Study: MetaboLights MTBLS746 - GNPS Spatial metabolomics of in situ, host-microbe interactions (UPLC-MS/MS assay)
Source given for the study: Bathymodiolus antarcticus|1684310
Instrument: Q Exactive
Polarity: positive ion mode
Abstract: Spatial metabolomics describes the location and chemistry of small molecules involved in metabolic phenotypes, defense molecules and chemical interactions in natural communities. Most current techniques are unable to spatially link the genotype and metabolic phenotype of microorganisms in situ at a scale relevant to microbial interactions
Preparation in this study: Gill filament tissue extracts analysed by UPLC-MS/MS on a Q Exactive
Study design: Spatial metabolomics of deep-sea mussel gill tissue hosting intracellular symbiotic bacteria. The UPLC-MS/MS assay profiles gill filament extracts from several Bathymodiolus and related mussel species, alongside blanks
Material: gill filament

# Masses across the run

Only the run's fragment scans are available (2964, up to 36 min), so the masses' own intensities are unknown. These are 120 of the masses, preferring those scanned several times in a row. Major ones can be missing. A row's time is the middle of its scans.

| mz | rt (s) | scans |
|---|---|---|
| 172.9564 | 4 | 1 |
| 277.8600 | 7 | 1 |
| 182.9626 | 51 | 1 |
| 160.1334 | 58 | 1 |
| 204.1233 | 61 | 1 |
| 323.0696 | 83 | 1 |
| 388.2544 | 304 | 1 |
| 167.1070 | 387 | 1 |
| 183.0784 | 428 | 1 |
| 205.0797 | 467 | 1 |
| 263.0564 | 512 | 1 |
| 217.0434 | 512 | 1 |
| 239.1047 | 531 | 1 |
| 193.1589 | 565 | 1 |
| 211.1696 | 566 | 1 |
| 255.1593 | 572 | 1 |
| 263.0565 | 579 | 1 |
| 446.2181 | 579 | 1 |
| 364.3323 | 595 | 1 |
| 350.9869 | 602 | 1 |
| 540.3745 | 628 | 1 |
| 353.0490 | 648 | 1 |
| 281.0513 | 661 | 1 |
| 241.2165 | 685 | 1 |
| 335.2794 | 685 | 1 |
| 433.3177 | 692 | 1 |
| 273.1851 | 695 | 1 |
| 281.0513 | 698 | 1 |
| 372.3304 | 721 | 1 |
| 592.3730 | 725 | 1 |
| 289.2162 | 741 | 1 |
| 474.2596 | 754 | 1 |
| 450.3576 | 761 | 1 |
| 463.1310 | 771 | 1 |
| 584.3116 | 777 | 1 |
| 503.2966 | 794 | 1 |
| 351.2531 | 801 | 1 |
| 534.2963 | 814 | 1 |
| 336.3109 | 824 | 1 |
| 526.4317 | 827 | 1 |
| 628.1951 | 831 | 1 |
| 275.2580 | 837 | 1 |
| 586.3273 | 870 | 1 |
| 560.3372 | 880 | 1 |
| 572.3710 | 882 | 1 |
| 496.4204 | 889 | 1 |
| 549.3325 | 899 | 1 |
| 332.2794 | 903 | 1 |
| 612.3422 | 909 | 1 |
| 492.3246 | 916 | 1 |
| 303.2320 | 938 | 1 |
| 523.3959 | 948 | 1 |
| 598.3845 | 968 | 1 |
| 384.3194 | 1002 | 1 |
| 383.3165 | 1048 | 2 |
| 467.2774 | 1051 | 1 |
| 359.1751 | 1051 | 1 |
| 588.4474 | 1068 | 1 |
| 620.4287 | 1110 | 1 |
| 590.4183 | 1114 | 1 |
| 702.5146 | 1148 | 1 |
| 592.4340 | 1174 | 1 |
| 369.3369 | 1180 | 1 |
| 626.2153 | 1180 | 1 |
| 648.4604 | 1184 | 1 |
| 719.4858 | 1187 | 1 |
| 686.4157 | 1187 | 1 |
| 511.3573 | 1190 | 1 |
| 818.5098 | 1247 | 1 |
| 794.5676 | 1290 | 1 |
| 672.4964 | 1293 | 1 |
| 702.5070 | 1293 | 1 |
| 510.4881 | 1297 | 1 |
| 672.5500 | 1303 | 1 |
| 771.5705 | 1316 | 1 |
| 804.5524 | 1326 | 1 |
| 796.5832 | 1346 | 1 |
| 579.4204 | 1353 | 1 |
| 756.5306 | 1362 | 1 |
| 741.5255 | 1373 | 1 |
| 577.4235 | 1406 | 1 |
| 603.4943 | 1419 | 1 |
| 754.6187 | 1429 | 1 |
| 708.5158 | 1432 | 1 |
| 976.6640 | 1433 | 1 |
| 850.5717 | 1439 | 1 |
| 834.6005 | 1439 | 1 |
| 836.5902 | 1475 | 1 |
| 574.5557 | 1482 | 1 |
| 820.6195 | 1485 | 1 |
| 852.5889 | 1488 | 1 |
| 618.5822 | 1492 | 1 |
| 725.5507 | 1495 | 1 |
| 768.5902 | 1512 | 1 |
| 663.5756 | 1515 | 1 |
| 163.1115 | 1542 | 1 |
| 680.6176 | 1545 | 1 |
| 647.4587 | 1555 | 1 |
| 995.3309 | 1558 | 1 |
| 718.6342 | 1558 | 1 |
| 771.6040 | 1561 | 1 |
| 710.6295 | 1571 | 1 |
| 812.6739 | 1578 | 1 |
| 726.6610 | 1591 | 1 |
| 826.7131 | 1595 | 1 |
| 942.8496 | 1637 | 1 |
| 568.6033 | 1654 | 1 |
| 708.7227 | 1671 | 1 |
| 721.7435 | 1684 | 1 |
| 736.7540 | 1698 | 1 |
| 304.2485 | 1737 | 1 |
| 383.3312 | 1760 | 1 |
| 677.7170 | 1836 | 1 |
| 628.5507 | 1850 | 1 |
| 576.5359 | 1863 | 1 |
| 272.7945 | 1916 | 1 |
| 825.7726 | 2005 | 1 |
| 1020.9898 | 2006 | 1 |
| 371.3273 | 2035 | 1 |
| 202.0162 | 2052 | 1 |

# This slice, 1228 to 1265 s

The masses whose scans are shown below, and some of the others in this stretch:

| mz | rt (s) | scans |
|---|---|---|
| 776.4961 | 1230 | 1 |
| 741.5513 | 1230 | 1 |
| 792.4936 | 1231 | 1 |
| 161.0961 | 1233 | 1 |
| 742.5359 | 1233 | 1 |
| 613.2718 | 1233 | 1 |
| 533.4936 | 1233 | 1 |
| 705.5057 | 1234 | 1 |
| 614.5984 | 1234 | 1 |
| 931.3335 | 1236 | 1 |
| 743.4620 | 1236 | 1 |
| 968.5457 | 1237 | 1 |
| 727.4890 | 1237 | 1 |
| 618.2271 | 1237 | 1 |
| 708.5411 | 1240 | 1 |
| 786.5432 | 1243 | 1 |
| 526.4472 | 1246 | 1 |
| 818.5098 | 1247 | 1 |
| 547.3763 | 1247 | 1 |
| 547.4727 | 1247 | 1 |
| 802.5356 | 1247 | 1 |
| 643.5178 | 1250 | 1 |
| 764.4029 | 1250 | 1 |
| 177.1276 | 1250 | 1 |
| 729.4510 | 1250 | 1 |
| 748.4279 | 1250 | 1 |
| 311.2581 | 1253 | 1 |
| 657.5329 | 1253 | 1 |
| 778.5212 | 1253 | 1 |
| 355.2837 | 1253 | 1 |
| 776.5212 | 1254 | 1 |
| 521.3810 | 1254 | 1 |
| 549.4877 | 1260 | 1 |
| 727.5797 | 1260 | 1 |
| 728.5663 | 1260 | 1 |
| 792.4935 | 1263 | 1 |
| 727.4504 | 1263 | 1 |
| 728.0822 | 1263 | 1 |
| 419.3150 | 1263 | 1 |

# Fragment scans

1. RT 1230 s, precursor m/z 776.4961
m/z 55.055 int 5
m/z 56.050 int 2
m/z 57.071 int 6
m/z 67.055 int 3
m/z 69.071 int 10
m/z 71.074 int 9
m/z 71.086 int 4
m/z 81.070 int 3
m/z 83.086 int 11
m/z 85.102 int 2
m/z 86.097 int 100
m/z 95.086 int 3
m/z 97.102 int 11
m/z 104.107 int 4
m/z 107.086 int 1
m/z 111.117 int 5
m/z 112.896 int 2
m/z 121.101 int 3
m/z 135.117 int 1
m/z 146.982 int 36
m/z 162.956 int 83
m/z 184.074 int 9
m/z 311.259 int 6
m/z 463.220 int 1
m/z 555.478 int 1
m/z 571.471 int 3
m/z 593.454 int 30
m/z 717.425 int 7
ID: Small ions: 111.117 C8H15+, 97.102 C7H13+, 86.097 C5H12N+, 83.086 C6H11+, 69.071 C5H9+.

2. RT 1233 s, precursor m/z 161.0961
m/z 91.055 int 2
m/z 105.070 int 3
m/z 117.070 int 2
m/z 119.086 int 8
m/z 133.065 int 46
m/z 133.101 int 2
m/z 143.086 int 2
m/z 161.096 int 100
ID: Composition C11H13O+; not identified further.
Peak assignments: 91.055 = C7H7+; 105.070 = C8H9+; 119.086 = C9H11+; 133.065 = C9H9O+; 133.101 = C10H13+; 161.096 = C11H13O+ (precursor)

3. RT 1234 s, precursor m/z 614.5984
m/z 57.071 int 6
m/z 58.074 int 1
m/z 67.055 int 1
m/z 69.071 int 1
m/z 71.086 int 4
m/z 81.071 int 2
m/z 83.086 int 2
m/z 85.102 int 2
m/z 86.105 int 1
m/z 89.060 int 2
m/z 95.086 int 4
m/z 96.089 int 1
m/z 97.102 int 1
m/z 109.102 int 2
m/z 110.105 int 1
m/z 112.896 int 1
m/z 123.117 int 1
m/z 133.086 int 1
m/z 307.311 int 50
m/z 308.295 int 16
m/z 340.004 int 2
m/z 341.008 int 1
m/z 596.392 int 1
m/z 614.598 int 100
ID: Ion C40H76N3O+, likely [M+H]+ of C40H75N3O; structure open.

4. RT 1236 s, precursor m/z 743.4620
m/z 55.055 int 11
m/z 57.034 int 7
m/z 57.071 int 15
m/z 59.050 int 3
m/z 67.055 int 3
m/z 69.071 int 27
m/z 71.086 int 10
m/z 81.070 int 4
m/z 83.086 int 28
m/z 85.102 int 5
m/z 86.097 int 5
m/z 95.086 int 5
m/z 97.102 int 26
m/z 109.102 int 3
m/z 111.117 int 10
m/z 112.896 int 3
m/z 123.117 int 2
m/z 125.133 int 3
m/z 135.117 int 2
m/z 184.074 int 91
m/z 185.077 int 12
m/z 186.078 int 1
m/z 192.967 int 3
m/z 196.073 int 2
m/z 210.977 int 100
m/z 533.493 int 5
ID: Small ions: 111.117 C8H15+, 97.102 C7H13+, 95.086 C7H11+, 83.086 C6H11+, 71.086 C5H11+, 69.071 C5H9+.

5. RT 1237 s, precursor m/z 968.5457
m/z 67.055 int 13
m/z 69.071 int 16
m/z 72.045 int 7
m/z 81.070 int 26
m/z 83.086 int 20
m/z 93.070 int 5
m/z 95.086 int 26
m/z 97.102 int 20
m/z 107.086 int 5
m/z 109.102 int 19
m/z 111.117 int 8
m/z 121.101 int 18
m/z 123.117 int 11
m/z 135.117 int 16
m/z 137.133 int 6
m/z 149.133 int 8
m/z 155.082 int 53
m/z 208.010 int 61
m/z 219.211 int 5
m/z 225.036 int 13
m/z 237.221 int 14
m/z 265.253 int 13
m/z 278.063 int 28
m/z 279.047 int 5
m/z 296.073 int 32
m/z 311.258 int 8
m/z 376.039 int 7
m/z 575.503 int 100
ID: Small ions: 149.133 C11H17+, 137.133 C10H17+, 135.117 C10H15+, 123.117 C9H15+, 121.101 C9H13+, 111.117 C8H15+, 109.102 C8H13+, 107.086 C8H11+, 97.102 C7H13+, 95.086 C7H11+, 83.086 C6H11+, 81.070 C6H9+, 72.045 C3H6NO+, 69.071 C5H9+, 67.055 C5H7+.

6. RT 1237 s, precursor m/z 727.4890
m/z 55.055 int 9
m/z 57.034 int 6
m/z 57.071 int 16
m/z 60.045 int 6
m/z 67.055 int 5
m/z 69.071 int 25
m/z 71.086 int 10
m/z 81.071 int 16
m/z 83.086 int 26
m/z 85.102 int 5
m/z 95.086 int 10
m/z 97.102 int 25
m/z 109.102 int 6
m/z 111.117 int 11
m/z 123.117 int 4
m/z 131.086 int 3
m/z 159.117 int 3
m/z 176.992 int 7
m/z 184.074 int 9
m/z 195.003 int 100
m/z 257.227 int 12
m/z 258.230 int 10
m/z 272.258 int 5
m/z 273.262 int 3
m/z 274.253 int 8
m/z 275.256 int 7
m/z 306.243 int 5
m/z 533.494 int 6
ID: Best ion formula, uncertain: C38H73NaO9P+.
Peak assignments: 55.055 = C4H7+; 57.034 = C3H5O+; 57.071 = C4H9+; 67.055 = C5H7+; 69.071 = C5H9+; 71.086 = C5H11+; 81.071 = C6H9+; 83.086 = C6H11+; 85.102 = C6H13+; 95.086 = C7H11+; 97.102 = C7H13+; 109.102 = C8H13+; 111.117 = C8H15+; 176.992 = C3H7NaO5P+; 195.003 = C3H9NaO6P+; 257.227 = C19H29+; 533.494 = C35H65O3+

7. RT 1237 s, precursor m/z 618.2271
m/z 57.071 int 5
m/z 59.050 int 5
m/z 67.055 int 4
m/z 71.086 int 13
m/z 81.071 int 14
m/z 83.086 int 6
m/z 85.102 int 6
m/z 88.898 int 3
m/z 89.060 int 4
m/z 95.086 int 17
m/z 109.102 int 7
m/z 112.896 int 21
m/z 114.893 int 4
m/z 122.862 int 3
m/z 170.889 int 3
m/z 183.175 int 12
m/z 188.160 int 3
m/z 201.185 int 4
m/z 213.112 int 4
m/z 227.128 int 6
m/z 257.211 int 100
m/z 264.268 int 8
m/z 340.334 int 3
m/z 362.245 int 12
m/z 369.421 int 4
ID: Candidate ion formulas, none certain: C33H36N3O7S+ 0.12. Small ions: 109.102 C8H13+, 95.086 C7H11+, 85.102 C6H13+, 83.086 C6H11+, 81.071 C6H9+, 71.086 C5H11+, 59.050 C3H7O+.

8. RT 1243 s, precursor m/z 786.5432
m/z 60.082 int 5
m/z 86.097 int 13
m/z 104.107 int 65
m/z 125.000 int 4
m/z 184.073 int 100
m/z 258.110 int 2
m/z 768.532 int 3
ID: Likely the lipid LPC 38:9 (C46H76NO7P, [M+H]+).
Peak assignments: 60.082 = C3H10N+; 86.097 = C5H12N+; 104.107 = C5H14NO+; 184.073 = C5H15NO4P+

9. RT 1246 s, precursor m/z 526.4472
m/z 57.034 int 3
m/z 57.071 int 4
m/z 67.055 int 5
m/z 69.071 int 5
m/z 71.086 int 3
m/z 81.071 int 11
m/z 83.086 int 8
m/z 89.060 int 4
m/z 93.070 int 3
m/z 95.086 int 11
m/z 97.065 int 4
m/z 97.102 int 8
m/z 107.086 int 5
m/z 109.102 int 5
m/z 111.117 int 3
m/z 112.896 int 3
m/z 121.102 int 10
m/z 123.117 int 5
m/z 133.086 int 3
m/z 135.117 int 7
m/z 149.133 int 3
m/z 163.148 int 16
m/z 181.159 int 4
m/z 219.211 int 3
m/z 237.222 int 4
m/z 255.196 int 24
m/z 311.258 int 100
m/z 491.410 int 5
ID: diacylglycerol; DG 12:1_16:1; C31H56O5; [M+NH4]+. Double-bond positions are not determined.
Peak assignments: 57.071 = C4H9+; 67.055 = C5H7+; 69.071 = C5H9+; 81.071 = C6H9+; 83.086 = C6H11+; 95.086 = C7H11+; 97.065 = C6H9O+; 97.102 = C7H13+; 107.086 = C8H11+; 109.102 = C8H13+; 121.102 = C9H13+; 123.117 = C9H15+; 135.117 = C10H15+; 163.148 = C12H19+; 181.159 = C12H21O+; 255.196 = C15H27O3+; 491.410 = C31H55O4+

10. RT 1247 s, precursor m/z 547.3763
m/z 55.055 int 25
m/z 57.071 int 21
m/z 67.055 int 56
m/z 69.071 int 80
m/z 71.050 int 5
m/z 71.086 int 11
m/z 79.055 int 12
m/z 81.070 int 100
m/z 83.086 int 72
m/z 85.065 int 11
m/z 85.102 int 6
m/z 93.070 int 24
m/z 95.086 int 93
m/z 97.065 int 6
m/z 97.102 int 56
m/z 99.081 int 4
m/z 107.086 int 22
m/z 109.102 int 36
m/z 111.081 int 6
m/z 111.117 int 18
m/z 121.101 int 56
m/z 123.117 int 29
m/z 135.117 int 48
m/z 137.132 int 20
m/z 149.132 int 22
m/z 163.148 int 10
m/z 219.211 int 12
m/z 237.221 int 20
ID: Appears at about the same time as scan 9, and the two masses fit one molecule, C31H56O5, as [M+NH4]+ there and [M+K]+ here. That would make the ion C31H56KO5+.
Peak assignments: 55.055 = C4H7+; 57.071 = C4H9+; 67.055 = C5H7+; 69.071 = C5H9+; 71.050 = C4H7O+; 71.086 = C5H11+; 79.055 = C6H7+; 81.070 = C6H9+; 83.086 = C6H11+; 85.065 = C5H9O+; 85.102 = C6H13+; 93.070 = C7H9+; 95.086 = C7H11+; 97.065 = C6H9O+; 97.102 = C7H13+; 99.081 = C6H11O+; 107.086 = C8H11+; 109.102 = C8H13+; 111.081 = C7H11O+; 111.117 = C8H15+; 121.101 = C9H13+; 123.117 = C9H15+; 135.117 = C10H15+; 137.132 = C10H17+; 149.132 = C11H17+; 163.148 = C12H19+; 219.211 = C16H27+

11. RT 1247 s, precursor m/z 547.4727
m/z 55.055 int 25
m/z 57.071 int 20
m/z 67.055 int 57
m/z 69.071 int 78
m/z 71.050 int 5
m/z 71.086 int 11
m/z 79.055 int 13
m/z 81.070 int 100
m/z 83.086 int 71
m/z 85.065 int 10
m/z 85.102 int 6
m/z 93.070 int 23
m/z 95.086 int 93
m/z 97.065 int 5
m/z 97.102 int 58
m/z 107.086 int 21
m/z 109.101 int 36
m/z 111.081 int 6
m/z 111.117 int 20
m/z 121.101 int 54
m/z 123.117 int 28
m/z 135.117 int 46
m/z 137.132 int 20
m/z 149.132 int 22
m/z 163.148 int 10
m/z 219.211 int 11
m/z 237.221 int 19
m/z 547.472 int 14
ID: Ion C35H63O4+, likely [M+H-H2O]+ of C35H64O5; structure open. Likely class: Glycerolipids.
Peak assignments: 55.055 = C4H7+; 57.071 = C4H9+; 67.055 = C5H7+; 69.071 = C5H9+; 71.050 = C4H7O+; 71.086 = C5H11+; 79.055 = C6H7+; 81.070 = C6H9+; 83.086 = C6H11+; 85.065 = C5H9O+; 85.102 = C6H13+; 93.070 = C7H9+; 95.086 = C7H11+; 97.065 = C6H9O+; 97.102 = C7H13+; 107.086 = C8H11+; 109.101 = C8H13+; 111.081 = C7H11O+; 111.117 = C8H15+; 121.101 = C9H13+; 123.117 = C9H15+; 135.117 = C10H15+; 137.132 = C10H17+; 149.132 = C11H17+; 163.148 = C12H19+; 547.472 = C35H63O4+ (precursor)

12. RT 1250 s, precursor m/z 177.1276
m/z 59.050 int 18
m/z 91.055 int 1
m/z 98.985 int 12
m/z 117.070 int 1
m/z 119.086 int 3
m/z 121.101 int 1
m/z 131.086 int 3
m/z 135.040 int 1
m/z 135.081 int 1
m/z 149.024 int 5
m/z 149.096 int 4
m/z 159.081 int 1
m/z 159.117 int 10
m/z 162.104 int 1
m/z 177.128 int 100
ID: Composition C12H17O+; not identified further.
Peak assignments: 59.050 = C3H7O+; 91.055 = C7H7+; 117.070 = C9H9+; 119.086 = C9H11+; 131.086 = C10H11+; 149.096 = C10H13O+; 159.117 = C12H15+; 177.128 = C12H17O+ (precursor)

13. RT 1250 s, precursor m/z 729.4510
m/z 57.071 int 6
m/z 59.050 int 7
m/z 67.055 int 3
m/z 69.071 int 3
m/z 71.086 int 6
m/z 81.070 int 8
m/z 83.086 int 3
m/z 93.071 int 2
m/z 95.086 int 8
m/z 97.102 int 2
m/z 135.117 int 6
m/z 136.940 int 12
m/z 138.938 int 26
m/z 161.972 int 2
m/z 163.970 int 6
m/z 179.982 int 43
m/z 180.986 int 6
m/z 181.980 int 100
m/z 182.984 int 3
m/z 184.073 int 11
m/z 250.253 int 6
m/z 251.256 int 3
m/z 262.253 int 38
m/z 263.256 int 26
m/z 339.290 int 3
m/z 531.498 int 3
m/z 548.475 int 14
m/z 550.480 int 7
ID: Small ions: 95.086 C7H11+, 81.070 C6H9+, 71.086 C5H11+.

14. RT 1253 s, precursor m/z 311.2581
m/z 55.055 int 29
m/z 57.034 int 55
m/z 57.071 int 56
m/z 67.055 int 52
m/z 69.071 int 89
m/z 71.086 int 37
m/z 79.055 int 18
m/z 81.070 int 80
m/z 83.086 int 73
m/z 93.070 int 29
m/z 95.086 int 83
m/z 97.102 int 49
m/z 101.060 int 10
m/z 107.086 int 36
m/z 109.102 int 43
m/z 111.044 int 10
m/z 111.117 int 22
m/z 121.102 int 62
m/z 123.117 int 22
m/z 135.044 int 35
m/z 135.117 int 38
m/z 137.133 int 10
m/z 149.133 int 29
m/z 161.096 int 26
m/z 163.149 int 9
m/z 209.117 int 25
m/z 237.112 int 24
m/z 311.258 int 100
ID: Ion C19H35O3+, likely [M+H-H2O]+ of C19H36O4; structure open. Likely class: Glycerolipids.
Peak assignments: 55.055 = C4H7+; 57.034 = C3H5O+; 57.071 = C4H9+; 67.055 = C5H7+; 69.071 = C5H9+; 71.086 = C5H11+; 79.055 = C6H7+; 81.070 = C6H9+; 83.086 = C6H11+; 93.070 = C7H9+; 95.086 = C7H11+; 97.102 = C7H13+; 101.060 = C5H9O2+; 107.086 = C8H11+; 109.102 = C8H13+; 111.044 = C6H7O2+; 111.117 = C8H15+; 121.102 = C9H13+; 123.117 = C9H15+; 135.117 = C10H15+; 137.133 = C10H17+; 149.133 = C11H17+; 161.096 = C11H13O+; 163.149 = C12H19+; 311.258 = C19H35O3+ (precursor)

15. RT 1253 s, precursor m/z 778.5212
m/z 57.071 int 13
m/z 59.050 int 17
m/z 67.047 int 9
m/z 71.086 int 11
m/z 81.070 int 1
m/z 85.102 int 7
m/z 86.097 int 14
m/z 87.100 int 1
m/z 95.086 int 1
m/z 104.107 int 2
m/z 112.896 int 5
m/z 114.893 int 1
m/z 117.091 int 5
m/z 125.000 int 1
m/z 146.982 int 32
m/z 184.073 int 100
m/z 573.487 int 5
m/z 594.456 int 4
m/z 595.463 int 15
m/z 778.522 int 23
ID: Small ions: 86.097 C5H12N+, 85.102 C6H13+, 71.086 C5H11+.

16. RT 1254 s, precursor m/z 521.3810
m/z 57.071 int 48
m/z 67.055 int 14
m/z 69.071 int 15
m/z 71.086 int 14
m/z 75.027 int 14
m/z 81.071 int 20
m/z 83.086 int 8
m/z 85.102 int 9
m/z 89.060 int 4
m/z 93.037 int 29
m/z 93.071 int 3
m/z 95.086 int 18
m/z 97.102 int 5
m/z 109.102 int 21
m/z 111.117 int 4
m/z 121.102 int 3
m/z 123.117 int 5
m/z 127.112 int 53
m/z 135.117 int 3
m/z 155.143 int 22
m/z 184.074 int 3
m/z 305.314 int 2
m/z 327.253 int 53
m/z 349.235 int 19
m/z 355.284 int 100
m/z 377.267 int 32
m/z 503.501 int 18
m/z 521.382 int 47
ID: Ion C29H54NaO6+, likely [M+Na]+ of C29H54O6; structure open. Likely class: Glycerolipids.
Peak assignments: 57.071 = C4H9+; 67.055 = C5H7+; 69.071 = C5H9+; 71.086 = C5H11+; 81.071 = C6H9+; 83.086 = C6H11+; 85.102 = C6H13+; 95.086 = C7H11+; 97.102 = C7H13+; 109.102 = C8H13+; 111.117 = C8H15+; 123.117 = C9H15+; 127.112 = C8H15O+; 155.143 = C10H19O+; 327.253 = C19H35O4+; 349.235 = C19H34NaO4+; 355.284 = C19H40NaO4+; 377.267 = C21H38NaO4+; 521.382 = C29H54NaO6+ (precursor)

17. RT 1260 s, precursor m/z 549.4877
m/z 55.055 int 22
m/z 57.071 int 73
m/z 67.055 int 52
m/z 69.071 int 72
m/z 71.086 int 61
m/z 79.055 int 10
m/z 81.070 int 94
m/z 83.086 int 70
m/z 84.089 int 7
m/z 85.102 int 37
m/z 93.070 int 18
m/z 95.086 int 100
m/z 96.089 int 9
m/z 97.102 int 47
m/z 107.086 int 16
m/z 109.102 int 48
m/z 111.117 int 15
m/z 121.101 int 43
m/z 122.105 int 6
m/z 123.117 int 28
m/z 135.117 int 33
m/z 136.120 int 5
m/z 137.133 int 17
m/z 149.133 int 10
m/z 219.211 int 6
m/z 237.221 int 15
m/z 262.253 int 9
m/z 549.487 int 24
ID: Ion C35H65O4+, likely [M+H-H2O]+ of C35H66O5; structure open. Likely class: Glycerolipids.
Peak assignments: 55.055 = C4H7+; 57.071 = C4H9+; 67.055 = C5H7+; 69.071 = C5H9+; 71.086 = C5H11+; 79.055 = C6H7+; 81.070 = C6H9+; 83.086 = C6H11+; 85.102 = C6H13+; 93.070 = C7H9+; 95.086 = C7H11+; 97.102 = C7H13+; 107.086 = C8H11+; 109.102 = C8H13+; 111.117 = C8H15+; 121.101 = C9H13+; 123.117 = C9H15+; 135.117 = C10H15+; 137.133 = C10H17+; 149.133 = C11H17+; 237.221 = C16H29O+; 549.487 = C35H65O4+ (precursor)

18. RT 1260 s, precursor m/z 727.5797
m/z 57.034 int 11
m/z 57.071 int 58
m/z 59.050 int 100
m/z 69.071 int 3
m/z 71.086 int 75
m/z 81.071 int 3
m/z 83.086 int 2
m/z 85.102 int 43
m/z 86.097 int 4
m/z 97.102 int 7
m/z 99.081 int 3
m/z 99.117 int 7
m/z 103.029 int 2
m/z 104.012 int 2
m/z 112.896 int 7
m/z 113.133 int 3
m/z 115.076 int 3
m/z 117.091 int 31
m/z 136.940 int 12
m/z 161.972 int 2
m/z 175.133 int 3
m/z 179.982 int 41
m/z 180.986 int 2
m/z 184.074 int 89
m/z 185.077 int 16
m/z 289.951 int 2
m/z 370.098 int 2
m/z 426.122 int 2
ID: Small ions: 117.091 C6H13O2+, 99.117 C7H15+, 97.102 C7H13+, 85.102 C6H13+, 71.086 C5H11+.

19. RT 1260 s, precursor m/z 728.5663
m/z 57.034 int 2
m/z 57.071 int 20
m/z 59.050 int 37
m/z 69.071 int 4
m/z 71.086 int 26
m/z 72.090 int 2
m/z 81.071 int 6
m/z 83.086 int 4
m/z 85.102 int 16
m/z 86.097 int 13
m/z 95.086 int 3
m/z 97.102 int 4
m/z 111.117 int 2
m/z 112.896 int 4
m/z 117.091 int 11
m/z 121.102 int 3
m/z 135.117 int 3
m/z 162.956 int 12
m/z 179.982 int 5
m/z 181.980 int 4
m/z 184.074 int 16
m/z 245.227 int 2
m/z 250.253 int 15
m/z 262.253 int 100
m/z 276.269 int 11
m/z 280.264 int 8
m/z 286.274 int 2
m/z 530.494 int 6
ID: A weak lead: HexCer 35:2;O3, C41H77NO9, [M+H]+.
Peak assignments: 57.071 = C4H9+; 59.050 = C3H7O+; 71.086 = C5H11+; 81.071 = C6H9+; 83.086 = C6H11+; 85.102 = C6H13+; 86.097 = C5H12N+; 117.091 = C6H13O2+; 250.253 = C17H32N+; 262.253 = C18H32N+; 276.269 = C19H34N+; 530.494 = C35H64NO2+

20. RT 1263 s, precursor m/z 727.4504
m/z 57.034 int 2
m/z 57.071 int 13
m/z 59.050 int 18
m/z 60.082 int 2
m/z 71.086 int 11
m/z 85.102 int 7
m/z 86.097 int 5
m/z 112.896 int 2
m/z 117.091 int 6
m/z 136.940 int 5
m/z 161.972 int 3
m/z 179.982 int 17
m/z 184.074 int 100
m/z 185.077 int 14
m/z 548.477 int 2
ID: Small ions: 117.091 C6H13O2+, 86.097 C5H12N+, 85.102 C6H13+, 71.086 C5H11+.

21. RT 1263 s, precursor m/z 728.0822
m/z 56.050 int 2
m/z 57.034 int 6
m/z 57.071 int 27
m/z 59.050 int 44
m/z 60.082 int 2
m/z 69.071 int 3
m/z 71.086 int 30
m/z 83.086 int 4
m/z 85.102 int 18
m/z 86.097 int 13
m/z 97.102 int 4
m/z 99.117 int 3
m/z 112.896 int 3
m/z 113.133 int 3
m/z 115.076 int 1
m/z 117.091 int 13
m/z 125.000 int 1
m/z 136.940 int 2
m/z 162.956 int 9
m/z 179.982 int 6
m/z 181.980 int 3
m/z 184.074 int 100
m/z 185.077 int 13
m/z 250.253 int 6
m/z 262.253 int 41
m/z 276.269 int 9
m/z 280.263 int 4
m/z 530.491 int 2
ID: Small ions: 117.091 C6H13O2+, 86.097 C5H12N+, 85.102 C6H13+, 71.086 C5H11+.

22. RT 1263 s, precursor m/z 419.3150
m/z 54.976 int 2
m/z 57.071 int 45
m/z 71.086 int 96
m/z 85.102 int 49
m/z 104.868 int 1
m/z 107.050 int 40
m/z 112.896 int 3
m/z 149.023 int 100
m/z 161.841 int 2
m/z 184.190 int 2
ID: Ion C26H43O4+, likely [M+H]+ of C26H42O4; structure open. Likely class: Benzene and substituted derivatives.
Peak assignments: 57.071 = C4H9+; 71.086 = C5H11+; 85.102 = C6H13+; 107.050 = C7H7O+; 149.023 = C8H5O3+

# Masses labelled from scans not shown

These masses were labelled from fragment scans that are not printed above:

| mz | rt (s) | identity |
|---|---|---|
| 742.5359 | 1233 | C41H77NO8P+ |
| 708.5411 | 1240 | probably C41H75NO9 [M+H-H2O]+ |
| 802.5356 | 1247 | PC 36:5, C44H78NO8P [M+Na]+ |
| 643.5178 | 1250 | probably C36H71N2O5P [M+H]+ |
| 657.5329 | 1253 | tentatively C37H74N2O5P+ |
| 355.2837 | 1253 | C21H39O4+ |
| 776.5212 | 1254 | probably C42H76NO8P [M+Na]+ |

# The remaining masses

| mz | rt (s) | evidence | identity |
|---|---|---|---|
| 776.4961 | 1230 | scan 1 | not assigned |
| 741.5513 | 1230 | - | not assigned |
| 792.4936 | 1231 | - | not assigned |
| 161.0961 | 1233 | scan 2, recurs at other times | C11H13O+ (perhaps background, or a peak's tail) |
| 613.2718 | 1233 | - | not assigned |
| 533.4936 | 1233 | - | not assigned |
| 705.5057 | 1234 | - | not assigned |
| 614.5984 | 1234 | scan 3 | probably C40H75N3O [M+H]+ |
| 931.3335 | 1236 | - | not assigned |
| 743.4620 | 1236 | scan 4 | not assigned |
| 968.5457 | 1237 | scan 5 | not assigned |
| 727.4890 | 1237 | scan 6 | tentatively C38H73NaO9P+ |
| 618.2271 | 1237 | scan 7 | not assigned |
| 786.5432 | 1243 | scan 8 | likely LPC 38:9, C46H76NO7P [M+H]+ |
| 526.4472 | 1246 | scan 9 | DG 12:1_16:1, C31H56O5 [M+NH4]+ |
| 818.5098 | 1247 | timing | probably [M+K]+ of the molecule that gives 802.5356 (PC 36:5) |
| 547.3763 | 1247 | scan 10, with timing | probably [M+K]+ of the molecule that gives 526.4472 (DG 12:1_16:1) |
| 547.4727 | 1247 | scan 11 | probably C35H64O5 [M+H-H2O]+ |
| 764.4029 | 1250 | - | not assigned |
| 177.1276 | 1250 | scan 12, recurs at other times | C12H17O+ (perhaps background, or a peak's tail) |
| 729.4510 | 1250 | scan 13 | not assigned |
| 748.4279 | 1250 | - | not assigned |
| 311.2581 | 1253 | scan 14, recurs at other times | probably C19H36O4 [M+H-H2O]+ (perhaps background, or a peak's tail) |
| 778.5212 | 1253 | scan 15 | not assigned |
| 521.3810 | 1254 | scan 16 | probably C29H54O6 [M+Na]+ |
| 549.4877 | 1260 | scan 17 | probably C35H66O5 [M+H-H2O]+ |
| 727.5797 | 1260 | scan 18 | not assigned |
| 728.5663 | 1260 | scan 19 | tentatively HexCer 35:2;O3, C41H77NO9 [M+H]+ |
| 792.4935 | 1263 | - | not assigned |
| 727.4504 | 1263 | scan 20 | not assigned |
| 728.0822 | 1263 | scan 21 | not assigned |
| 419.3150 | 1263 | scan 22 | probably C26H42O4 [M+H]+ |

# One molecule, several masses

- At 1246 s, 2 masses probably come from one molecule, DG 12:1_16:1 (C31H56O5): 526.4472 [M+NH4]+ and 547.3763 [M+K]+.
- At 1247 s, 2 masses probably come from one molecule, PC 36:5 (C44H78NO8P): 802.5356 [M+Na]+ and 818.5098 [M+K]+.